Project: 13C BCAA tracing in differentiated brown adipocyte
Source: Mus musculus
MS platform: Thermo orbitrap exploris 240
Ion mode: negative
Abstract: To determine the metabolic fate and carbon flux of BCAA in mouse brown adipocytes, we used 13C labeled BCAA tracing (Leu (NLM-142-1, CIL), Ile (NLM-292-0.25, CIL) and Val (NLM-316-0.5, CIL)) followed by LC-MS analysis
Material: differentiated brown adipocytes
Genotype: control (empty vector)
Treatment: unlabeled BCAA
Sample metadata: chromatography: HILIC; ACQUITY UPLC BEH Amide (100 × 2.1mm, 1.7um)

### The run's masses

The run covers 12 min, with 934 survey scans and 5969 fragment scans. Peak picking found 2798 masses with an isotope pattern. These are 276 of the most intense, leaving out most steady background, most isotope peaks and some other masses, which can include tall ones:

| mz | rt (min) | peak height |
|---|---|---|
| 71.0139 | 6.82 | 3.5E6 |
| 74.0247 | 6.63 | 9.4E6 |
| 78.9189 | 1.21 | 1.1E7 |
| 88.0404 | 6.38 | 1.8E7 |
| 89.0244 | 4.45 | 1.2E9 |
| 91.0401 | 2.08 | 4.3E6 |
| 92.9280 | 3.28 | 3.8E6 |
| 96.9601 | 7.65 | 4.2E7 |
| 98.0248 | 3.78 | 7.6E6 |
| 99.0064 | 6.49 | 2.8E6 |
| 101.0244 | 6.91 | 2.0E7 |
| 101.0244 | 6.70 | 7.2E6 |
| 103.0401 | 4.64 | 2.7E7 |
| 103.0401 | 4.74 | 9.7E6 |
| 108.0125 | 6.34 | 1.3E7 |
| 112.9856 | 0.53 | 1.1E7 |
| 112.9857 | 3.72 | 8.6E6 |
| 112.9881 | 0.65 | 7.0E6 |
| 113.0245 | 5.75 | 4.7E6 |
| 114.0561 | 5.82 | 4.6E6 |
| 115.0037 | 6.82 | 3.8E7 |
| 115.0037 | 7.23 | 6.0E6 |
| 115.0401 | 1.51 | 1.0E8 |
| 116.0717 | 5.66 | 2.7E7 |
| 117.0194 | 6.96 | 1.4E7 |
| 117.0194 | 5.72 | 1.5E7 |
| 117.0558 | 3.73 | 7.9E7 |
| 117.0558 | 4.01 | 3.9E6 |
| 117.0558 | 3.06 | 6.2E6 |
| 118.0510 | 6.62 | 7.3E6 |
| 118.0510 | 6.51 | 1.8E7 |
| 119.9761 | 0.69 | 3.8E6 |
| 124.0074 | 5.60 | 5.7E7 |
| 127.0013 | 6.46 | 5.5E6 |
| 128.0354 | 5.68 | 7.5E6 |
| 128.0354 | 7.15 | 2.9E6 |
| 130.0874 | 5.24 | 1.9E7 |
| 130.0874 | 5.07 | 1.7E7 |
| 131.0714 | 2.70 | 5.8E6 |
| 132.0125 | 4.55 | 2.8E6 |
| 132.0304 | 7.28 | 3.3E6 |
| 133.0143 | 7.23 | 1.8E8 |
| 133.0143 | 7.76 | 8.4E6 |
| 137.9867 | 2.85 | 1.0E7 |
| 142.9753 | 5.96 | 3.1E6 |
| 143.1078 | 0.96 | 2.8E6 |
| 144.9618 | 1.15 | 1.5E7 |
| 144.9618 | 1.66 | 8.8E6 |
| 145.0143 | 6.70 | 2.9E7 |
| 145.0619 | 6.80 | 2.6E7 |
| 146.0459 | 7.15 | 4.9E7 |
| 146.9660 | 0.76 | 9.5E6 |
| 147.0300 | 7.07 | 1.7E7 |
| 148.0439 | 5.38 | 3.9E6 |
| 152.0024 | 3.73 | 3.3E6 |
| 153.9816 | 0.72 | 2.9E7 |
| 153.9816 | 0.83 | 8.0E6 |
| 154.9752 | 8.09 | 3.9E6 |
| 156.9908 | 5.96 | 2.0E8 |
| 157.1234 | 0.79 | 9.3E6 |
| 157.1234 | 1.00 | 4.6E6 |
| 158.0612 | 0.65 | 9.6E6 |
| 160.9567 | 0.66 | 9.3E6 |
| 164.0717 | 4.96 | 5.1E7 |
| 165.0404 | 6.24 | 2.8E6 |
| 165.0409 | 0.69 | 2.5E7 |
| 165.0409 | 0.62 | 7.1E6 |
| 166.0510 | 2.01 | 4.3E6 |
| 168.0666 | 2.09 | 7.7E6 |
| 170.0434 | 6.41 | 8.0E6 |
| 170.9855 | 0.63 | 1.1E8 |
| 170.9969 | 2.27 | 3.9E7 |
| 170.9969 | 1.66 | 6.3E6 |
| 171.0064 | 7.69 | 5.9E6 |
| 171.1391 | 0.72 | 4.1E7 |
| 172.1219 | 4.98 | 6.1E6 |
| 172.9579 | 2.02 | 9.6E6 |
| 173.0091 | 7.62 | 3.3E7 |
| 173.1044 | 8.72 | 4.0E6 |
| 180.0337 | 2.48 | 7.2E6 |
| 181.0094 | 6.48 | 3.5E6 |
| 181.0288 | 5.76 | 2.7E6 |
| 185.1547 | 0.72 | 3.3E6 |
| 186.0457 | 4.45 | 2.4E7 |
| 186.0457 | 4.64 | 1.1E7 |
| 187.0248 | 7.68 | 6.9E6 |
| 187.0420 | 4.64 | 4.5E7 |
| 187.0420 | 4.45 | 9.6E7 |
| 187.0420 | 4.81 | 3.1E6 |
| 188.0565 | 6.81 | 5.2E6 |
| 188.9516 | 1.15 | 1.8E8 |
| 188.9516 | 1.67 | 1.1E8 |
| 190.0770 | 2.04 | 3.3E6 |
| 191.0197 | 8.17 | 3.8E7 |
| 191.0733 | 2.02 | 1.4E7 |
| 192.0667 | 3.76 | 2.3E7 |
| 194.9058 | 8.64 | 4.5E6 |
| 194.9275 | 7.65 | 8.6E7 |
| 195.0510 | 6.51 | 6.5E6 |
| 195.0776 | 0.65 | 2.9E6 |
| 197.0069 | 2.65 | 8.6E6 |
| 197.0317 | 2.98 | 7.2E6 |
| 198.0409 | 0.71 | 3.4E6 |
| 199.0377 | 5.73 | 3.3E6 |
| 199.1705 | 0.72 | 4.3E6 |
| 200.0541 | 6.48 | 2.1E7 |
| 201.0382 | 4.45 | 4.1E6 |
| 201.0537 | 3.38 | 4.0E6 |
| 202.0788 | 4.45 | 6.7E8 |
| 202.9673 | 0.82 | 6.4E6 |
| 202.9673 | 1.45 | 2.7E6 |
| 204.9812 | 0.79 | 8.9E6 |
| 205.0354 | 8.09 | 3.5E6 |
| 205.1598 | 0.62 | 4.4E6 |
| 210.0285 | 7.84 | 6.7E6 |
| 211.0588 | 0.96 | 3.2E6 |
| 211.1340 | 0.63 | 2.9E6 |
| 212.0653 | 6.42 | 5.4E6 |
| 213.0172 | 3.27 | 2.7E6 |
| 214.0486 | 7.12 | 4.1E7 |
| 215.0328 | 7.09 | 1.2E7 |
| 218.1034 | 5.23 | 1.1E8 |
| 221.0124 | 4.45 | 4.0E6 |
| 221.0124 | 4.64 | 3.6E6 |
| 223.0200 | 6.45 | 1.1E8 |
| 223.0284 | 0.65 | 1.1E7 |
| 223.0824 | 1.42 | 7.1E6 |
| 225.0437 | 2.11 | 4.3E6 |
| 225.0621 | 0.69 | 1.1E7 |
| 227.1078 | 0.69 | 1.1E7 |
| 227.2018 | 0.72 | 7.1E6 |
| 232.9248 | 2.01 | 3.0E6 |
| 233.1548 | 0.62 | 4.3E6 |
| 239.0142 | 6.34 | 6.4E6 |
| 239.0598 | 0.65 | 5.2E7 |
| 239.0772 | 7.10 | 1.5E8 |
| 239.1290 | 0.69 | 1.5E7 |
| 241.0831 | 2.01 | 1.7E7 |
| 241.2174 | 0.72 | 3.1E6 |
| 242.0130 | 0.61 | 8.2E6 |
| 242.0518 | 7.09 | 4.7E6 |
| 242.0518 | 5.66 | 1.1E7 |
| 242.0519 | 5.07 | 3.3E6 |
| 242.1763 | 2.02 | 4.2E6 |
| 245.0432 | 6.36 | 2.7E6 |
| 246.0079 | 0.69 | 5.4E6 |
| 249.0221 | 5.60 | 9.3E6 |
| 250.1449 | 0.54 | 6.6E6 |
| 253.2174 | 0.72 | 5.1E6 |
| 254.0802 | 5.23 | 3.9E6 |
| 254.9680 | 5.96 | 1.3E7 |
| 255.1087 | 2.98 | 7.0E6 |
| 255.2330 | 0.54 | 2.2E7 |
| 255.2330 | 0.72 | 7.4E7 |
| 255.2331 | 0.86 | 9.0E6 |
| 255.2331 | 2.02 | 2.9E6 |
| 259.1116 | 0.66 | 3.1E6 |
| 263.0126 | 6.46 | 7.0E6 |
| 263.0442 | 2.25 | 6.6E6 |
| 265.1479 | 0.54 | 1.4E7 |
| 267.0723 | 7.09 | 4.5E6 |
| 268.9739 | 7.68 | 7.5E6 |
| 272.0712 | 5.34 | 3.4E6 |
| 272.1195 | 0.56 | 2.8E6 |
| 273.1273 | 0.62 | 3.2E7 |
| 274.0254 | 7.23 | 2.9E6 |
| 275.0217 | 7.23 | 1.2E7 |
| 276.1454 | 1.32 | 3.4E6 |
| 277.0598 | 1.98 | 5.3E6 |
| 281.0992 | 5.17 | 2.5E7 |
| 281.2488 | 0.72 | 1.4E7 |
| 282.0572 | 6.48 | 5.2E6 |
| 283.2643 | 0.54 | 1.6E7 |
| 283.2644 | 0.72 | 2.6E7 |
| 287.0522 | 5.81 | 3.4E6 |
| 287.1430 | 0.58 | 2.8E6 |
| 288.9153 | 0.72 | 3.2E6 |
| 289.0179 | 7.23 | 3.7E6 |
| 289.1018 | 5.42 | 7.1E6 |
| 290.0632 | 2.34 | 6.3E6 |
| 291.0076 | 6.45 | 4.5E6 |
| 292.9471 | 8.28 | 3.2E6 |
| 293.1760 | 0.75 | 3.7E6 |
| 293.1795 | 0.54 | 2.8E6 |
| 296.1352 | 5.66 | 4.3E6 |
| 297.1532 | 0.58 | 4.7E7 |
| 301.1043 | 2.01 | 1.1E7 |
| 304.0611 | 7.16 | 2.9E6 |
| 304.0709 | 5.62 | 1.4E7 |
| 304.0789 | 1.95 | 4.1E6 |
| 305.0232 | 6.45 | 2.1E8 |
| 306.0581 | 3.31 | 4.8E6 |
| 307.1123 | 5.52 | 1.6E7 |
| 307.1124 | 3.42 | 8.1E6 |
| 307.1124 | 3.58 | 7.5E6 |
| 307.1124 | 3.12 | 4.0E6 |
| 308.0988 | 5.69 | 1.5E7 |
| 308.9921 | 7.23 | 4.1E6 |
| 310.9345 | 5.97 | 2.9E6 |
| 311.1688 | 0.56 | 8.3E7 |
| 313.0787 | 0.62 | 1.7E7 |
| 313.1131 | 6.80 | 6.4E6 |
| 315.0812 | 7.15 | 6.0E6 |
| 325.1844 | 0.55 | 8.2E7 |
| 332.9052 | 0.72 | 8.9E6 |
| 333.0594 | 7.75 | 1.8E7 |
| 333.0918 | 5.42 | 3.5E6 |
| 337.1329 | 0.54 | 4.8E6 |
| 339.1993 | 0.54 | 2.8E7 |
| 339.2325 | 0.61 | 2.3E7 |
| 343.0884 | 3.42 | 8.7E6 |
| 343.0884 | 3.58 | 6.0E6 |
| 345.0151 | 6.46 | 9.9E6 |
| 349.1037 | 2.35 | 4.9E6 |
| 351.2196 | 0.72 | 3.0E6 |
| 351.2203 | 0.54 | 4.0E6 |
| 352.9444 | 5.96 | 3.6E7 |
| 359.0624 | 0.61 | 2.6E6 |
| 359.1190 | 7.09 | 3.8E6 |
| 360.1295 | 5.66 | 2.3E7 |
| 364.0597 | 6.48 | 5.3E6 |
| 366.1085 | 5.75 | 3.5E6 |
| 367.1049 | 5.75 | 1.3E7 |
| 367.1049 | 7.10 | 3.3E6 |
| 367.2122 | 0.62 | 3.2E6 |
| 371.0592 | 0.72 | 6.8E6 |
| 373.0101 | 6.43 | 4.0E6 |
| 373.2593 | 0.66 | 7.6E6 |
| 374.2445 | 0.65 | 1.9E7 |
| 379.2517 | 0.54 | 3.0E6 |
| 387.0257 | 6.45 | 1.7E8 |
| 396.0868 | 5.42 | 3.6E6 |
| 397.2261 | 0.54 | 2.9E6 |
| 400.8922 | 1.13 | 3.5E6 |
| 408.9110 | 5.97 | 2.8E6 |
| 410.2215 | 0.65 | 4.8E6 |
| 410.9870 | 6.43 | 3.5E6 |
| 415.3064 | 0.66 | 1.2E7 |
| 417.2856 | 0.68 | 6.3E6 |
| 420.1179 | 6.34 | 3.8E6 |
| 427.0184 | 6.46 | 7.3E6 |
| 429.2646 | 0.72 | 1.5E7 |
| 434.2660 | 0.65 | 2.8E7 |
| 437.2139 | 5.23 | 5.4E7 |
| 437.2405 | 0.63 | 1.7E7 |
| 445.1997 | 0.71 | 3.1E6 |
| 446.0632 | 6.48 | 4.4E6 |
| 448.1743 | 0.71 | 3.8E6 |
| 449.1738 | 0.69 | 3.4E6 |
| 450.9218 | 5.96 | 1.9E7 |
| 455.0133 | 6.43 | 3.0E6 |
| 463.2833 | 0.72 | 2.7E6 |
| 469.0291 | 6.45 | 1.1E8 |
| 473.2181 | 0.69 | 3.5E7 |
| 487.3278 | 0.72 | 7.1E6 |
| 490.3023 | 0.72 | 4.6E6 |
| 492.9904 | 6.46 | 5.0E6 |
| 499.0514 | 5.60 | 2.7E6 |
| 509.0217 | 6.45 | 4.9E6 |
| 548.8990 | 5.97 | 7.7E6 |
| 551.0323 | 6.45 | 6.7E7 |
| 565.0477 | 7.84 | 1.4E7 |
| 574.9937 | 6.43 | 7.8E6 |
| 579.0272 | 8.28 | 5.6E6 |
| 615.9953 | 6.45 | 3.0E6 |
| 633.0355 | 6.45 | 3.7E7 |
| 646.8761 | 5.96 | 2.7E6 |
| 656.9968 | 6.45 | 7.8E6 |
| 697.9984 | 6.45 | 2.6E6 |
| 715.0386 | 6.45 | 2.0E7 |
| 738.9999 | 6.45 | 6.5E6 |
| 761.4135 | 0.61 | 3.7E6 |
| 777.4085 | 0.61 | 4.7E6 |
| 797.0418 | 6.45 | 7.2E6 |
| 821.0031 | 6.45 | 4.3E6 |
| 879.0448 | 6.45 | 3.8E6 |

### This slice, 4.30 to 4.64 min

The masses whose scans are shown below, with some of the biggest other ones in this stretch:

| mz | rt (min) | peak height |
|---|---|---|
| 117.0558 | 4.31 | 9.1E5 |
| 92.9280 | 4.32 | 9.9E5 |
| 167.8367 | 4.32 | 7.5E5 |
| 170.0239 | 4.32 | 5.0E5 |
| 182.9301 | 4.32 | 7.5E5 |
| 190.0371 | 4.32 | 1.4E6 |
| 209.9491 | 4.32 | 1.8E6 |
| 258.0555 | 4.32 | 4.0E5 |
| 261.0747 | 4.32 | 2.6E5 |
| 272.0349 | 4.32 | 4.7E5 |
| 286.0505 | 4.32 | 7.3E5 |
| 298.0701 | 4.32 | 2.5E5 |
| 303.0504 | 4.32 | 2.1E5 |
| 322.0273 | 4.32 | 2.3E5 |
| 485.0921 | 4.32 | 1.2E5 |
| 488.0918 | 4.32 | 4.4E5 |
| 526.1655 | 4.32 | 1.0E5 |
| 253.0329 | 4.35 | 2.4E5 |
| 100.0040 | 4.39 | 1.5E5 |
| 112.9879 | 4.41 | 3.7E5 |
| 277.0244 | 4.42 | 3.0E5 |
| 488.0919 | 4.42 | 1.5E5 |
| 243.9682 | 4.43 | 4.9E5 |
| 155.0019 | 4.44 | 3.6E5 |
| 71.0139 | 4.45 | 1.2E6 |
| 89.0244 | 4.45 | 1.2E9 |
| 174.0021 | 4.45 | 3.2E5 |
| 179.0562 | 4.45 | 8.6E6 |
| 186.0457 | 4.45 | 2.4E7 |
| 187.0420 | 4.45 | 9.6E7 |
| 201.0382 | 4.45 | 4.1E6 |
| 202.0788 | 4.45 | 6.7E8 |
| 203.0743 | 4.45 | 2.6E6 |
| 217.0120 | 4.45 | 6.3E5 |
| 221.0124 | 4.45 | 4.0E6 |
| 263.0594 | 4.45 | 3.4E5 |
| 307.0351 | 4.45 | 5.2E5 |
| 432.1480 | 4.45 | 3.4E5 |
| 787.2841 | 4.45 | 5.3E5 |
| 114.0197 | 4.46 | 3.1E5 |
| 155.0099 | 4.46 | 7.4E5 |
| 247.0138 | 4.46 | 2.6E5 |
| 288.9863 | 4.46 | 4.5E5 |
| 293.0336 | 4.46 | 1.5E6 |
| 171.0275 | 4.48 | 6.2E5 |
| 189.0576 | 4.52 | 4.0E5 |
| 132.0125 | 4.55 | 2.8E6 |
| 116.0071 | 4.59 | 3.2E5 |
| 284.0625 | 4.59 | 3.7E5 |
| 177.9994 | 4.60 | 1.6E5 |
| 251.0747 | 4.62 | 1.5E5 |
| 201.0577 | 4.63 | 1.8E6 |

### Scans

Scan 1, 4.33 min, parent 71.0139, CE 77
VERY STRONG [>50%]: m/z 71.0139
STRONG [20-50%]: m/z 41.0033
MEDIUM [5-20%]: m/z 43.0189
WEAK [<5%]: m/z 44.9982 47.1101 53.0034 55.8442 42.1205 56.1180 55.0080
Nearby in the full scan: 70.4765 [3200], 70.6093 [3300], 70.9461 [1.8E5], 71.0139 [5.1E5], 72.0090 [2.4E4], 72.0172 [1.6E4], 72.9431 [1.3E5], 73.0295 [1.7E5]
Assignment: The ion is C3H3O2-. May be an in-source fragment. (p = 0.99).
Annotated peaks:
  41.0033 = C2HO-
  43.0189 = C2H3O-
  44.9982 = CHO2-
  53.0034 = C3HO-
  71.0139 = C3H3O2- (precursor)

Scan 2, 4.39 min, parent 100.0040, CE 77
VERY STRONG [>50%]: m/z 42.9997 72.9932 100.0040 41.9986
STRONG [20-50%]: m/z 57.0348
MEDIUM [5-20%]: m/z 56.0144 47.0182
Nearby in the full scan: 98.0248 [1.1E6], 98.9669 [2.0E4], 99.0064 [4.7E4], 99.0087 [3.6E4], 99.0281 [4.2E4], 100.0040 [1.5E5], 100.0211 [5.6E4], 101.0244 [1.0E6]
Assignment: Ion C3H2NO3-, likely [M-H]- of C3H3NO3; structure open. (p = 0.97).
Candidates for C3H3NO3 [M-H]-, with the chance of each:
  4-hydroxy-2H-1,2-oxazol-5-one, O=c1o[nH]cc1O: 0.12
  2,4-Oxazolidinedione, O=C1COC(=O)N1: 0.11
  2-cyano-2-hydroxyacetic acid, N#CC(O)C(=O)O (in silico): 0.05
  1,3-oxazole-4,5-diol, Oc1ncoc1O: 0.04
  3-oxoaziridine-2-carboxylic acid, O=C(O)C1NC1=O: 0.04
  something else: 0.64
Annotated peaks:
  41.9986 = CNO-
  56.0144 = C2H2NO-
  72.9932 = C2HO3-
  100.0040 = C3H2NO3- (precursor)

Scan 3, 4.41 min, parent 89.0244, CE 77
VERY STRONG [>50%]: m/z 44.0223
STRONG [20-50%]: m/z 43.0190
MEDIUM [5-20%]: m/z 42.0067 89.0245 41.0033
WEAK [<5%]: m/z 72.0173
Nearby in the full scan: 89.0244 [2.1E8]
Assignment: The ion is C3H5O3-. Much of the strong signal is not assigned to this ion.

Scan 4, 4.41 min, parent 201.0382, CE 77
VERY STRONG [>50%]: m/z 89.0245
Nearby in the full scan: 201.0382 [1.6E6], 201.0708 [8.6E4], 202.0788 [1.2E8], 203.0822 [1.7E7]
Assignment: Ion C6H10NaO6-, likely [M+Na-2H]- of C6H12O6; structure open. Another ion of the same compound would help confirm this. (p = 0.88).
Annotated peaks:
  89.0245 = C3H5O3-

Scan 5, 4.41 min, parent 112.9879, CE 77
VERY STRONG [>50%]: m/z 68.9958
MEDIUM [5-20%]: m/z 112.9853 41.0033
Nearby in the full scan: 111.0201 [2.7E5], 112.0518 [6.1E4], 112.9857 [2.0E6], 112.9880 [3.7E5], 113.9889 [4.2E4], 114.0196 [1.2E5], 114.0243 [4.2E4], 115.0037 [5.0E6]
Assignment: Ion C4HO4-, likely [M-H]- of C4H2O4; structure open.

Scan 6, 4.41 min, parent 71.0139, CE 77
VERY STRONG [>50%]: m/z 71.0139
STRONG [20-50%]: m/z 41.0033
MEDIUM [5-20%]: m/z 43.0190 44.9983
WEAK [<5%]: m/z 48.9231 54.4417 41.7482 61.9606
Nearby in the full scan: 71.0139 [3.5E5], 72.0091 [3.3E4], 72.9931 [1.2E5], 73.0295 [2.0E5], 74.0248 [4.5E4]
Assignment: The ion is C3H3O2-. May be an in-source fragment. (p = 0.99).
Annotated peaks:
  41.0033 = C2HO-
  43.0190 = C2H3O-
  44.9983 = CHO2-
  71.0139 = C3H3O2- (precursor)

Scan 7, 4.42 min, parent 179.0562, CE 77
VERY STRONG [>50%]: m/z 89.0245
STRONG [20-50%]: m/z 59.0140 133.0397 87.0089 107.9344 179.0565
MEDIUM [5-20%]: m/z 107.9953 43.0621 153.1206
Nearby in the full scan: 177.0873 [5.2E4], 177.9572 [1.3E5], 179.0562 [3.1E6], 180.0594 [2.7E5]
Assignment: Elutes with scan 4, and together they fit one molecule, C6H12O6, as [M+Na-2H]- there and [M-H]- here. So this ion is probably C6H11O6-.
Annotated peaks:
  59.0140 = C2H3O2-
  87.0089 = C3H3O3-
  89.0245 = C3H5O3-
  179.0565 = C6H11O6- (precursor)

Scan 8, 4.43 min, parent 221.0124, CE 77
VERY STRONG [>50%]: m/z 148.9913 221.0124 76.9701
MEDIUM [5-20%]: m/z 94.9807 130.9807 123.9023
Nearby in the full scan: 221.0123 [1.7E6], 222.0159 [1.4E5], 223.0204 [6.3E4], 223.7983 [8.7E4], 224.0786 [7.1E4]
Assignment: Level 4: C7H9O6S-.
Annotated peaks:
  76.9701 = CHO2S-
  94.9807 = CH3O3S-
  130.9807 = C4H3O3S-
  148.9913 = C4H5O4S-
  221.0124 = C7H9O6S- (precursor)

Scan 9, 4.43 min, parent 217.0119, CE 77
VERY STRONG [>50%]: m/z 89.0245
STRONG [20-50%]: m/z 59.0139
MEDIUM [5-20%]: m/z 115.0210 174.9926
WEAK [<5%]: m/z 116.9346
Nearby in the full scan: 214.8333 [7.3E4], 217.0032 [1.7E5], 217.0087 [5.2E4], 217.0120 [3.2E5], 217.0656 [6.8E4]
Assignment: Tentative formulas, best first: C4H10O8P-, score 0.69. Top candidate: [M-H]- of C4H11O8P. Assuming C4H10O8P-: assigned ions: 89.0245 C3H5O3-, 59.0139 C2H3O2-. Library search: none.

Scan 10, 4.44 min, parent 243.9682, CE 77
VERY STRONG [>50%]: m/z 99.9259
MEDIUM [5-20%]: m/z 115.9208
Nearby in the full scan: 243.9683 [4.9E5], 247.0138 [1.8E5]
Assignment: Reads as inorganic or metal-containing ion. (p = 0.80)

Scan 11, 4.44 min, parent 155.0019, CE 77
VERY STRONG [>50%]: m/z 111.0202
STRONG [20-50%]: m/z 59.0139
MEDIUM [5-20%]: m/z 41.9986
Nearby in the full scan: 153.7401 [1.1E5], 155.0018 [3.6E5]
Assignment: Best ion formula, uncertain: C3H7O5S-. This scan alone may not settle the call. Much of the strong signal is not assigned to this ion.

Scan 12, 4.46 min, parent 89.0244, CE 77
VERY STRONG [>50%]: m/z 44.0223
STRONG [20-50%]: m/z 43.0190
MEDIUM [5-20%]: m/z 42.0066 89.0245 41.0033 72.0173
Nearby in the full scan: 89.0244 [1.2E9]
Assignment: The ion is C3H5O3-. Much of the strong signal is not assigned to this ion.

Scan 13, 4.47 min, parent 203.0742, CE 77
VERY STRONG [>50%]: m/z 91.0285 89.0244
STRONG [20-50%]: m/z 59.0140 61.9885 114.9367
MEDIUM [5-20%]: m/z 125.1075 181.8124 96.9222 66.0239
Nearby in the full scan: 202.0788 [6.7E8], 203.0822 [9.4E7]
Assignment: Low-mass fragments fit 89.0244 C3H5O3-, 59.0140 C2H3O2-. Possible markers: 89.0244 (lactate). No formula scored well. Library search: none. The spectrum may be mixed.

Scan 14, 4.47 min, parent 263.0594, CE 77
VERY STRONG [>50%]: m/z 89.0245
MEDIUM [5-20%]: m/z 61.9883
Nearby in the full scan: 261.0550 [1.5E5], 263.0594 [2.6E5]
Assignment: Low-mass fragments fit 89.0245 C3H5O3-. Possible markers: 89.0245 (lactate). Tentative formulas, best first: C10H15O6S-, score 0.20. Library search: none.

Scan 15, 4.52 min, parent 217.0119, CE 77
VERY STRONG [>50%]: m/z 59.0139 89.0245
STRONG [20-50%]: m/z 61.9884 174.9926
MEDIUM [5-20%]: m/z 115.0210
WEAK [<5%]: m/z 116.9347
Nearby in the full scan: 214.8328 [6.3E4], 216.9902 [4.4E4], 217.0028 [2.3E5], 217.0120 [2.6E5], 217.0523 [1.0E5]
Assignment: Low-mass fragments fit 89.0245 C3H5O3-, 59.0139 C2H3O2-. Possible markers: 89.0245 (lactate). No formula scored well. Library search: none. The spectrum may be mixed.

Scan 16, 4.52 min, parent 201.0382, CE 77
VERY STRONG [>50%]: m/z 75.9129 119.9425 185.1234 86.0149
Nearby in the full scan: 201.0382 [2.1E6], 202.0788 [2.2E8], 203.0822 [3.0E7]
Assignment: The ion is C6H10NaO6-. Another ion of the same compound would help confirm this. Much of the strong signal is not assigned to this ion.

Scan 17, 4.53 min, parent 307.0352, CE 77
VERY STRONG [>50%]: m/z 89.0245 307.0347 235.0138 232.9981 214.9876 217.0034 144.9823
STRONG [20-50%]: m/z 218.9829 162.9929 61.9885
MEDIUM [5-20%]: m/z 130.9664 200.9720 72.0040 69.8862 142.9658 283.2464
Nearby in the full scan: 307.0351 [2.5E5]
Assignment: Mass differences fit C6H10O5 to 144.9823. Tentative formulas, best first: C7H17O9P2-, score 0.87. Assuming C7H17O9P2-: assigned product ions: 235.0138 C4H13O7P2-, 232.9981 C4H11O7P2-, 218.9829 C3H9O7P2-, 217.0034 C4H11O6P2-, 214.9876 C4H9O6P2-, 200.9720 C3H7O6P2-, 162.9929 CH9O5P2-, 144.9823 CH7O4P2-, 89.0245 C3H5O3-. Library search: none.

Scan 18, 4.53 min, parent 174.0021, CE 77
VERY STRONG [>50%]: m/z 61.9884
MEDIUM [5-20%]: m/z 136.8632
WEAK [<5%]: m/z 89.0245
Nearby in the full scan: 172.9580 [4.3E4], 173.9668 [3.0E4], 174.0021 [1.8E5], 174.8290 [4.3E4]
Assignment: Reads as inorganic or metal-containing ion. (p = 0.80)

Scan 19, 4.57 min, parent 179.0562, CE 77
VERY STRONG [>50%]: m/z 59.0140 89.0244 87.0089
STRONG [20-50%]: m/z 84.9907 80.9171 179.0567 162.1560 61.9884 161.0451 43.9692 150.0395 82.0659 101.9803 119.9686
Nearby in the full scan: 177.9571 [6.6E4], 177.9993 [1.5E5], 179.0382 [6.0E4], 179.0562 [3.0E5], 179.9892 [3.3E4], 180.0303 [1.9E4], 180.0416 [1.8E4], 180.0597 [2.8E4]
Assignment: Elutes with scan 4, and together they fit one molecule, C6H12O6, as [M+Na-2H]- there and [M-H]- here. The ion is then C6H11O6-.

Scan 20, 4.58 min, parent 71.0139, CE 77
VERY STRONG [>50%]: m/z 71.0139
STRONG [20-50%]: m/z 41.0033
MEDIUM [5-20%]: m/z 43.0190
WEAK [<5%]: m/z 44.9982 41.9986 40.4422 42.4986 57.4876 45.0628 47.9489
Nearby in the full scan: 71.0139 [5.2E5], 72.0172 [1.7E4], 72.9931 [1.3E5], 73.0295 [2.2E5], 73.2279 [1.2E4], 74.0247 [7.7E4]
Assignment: The ion is C3H3O2-. May be an in-source fragment. (p = 0.99).
Annotated peaks:
  41.0033 = C2HO-
  43.0190 = C2H3O-
  44.9982 = CHO2-
  71.0139 = C3H3O2- (precursor)

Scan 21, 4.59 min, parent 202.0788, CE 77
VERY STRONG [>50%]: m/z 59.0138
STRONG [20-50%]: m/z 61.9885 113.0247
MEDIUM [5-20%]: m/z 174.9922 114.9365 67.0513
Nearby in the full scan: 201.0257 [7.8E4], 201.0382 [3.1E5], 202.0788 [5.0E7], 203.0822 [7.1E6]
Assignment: No formula scored well. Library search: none.

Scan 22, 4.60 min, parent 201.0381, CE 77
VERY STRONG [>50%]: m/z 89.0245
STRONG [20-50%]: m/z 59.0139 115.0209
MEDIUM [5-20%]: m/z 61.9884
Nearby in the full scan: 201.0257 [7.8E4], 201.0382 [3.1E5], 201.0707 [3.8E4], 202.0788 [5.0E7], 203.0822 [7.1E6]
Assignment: Ion C6H10NaO6-, likely [M+Na-2H]- of C6H12O6; structure open. Another ion of the same compound would help confirm this. (p = 0.82).
Annotated peaks:
  59.0139 = C2H3O2-
  89.0245 = C3H5O3-

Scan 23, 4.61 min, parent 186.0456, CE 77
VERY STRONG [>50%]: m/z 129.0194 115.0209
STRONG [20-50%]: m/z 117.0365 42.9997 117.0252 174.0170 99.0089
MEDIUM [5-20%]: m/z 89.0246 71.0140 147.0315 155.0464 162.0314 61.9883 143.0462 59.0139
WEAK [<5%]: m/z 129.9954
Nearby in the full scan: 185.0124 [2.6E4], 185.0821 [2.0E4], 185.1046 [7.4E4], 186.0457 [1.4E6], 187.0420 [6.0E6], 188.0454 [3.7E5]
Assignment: No formula scored well. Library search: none.

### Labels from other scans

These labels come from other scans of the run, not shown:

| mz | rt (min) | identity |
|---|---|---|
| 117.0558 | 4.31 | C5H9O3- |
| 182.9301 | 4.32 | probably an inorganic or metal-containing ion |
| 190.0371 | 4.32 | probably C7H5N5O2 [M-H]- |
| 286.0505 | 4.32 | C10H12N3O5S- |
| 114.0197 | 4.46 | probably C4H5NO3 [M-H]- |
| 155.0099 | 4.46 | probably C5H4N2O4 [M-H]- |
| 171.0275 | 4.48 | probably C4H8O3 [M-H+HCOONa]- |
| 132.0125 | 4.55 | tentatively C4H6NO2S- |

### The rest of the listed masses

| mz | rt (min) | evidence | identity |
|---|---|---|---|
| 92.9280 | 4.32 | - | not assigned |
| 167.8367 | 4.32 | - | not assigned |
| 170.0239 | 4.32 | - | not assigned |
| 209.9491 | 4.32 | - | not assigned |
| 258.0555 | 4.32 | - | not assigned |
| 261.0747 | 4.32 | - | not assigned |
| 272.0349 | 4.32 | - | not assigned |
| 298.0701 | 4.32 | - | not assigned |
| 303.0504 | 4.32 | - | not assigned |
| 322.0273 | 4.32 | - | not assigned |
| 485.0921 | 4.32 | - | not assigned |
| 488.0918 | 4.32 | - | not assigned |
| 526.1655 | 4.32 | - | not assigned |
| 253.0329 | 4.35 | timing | probably [M+NO3]- of the molecule that gives 190.0371 (C7H5N5O2) |
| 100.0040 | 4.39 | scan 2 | probably C3H3NO3 [M-H]- |
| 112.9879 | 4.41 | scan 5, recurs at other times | probably C4H2O4 [M-H]- (perhaps background, or a peak's tail) |
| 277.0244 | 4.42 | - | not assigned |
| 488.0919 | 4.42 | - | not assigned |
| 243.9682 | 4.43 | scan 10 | probably an inorganic or metal-containing ion |
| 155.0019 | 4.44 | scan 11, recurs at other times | tentatively C3H7O5S- (the spectrum may be mixed) (perhaps background, or a peak's tail) |
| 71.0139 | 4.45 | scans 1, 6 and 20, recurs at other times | C3H3O2- (perhaps background, or a peak's tail) |
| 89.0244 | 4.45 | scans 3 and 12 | probably C3H5O3- (the spectrum may be mixed) |
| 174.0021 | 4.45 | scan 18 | probably an inorganic or metal-containing ion |
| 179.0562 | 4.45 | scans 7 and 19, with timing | probably [M-H]- of the molecule that gives 201.0382 (C6H12O6) |
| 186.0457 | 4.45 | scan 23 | not assigned |
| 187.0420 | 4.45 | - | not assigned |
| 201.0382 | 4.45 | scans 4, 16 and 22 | probably C6H12O6 [M+Na-2H]- |
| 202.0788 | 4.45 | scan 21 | not assigned |
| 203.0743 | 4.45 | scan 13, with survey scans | probably an isotope peak of 202.0788 |
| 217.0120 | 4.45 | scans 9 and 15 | not assigned |
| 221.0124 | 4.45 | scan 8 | C7H9O6S- |
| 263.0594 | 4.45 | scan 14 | not assigned |
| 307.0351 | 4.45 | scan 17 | not assigned |
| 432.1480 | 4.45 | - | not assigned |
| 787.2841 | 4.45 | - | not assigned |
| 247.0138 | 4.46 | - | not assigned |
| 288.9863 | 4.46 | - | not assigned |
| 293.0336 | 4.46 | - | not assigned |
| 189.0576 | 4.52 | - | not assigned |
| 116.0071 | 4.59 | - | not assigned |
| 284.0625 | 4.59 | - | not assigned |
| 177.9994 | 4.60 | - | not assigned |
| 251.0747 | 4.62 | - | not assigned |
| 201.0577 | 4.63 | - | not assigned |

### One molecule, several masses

- At 4.32 min, 2 masses probably come from one molecule, C7H5N5O2: 190.0371 [M-H]- and 253.0329 [M+NO3]-.
- At 4.45 min, 2 masses probably come from one molecule, C6H12O6: 201.0382 [M+Na-2H]- and 179.0562 [M-H]-.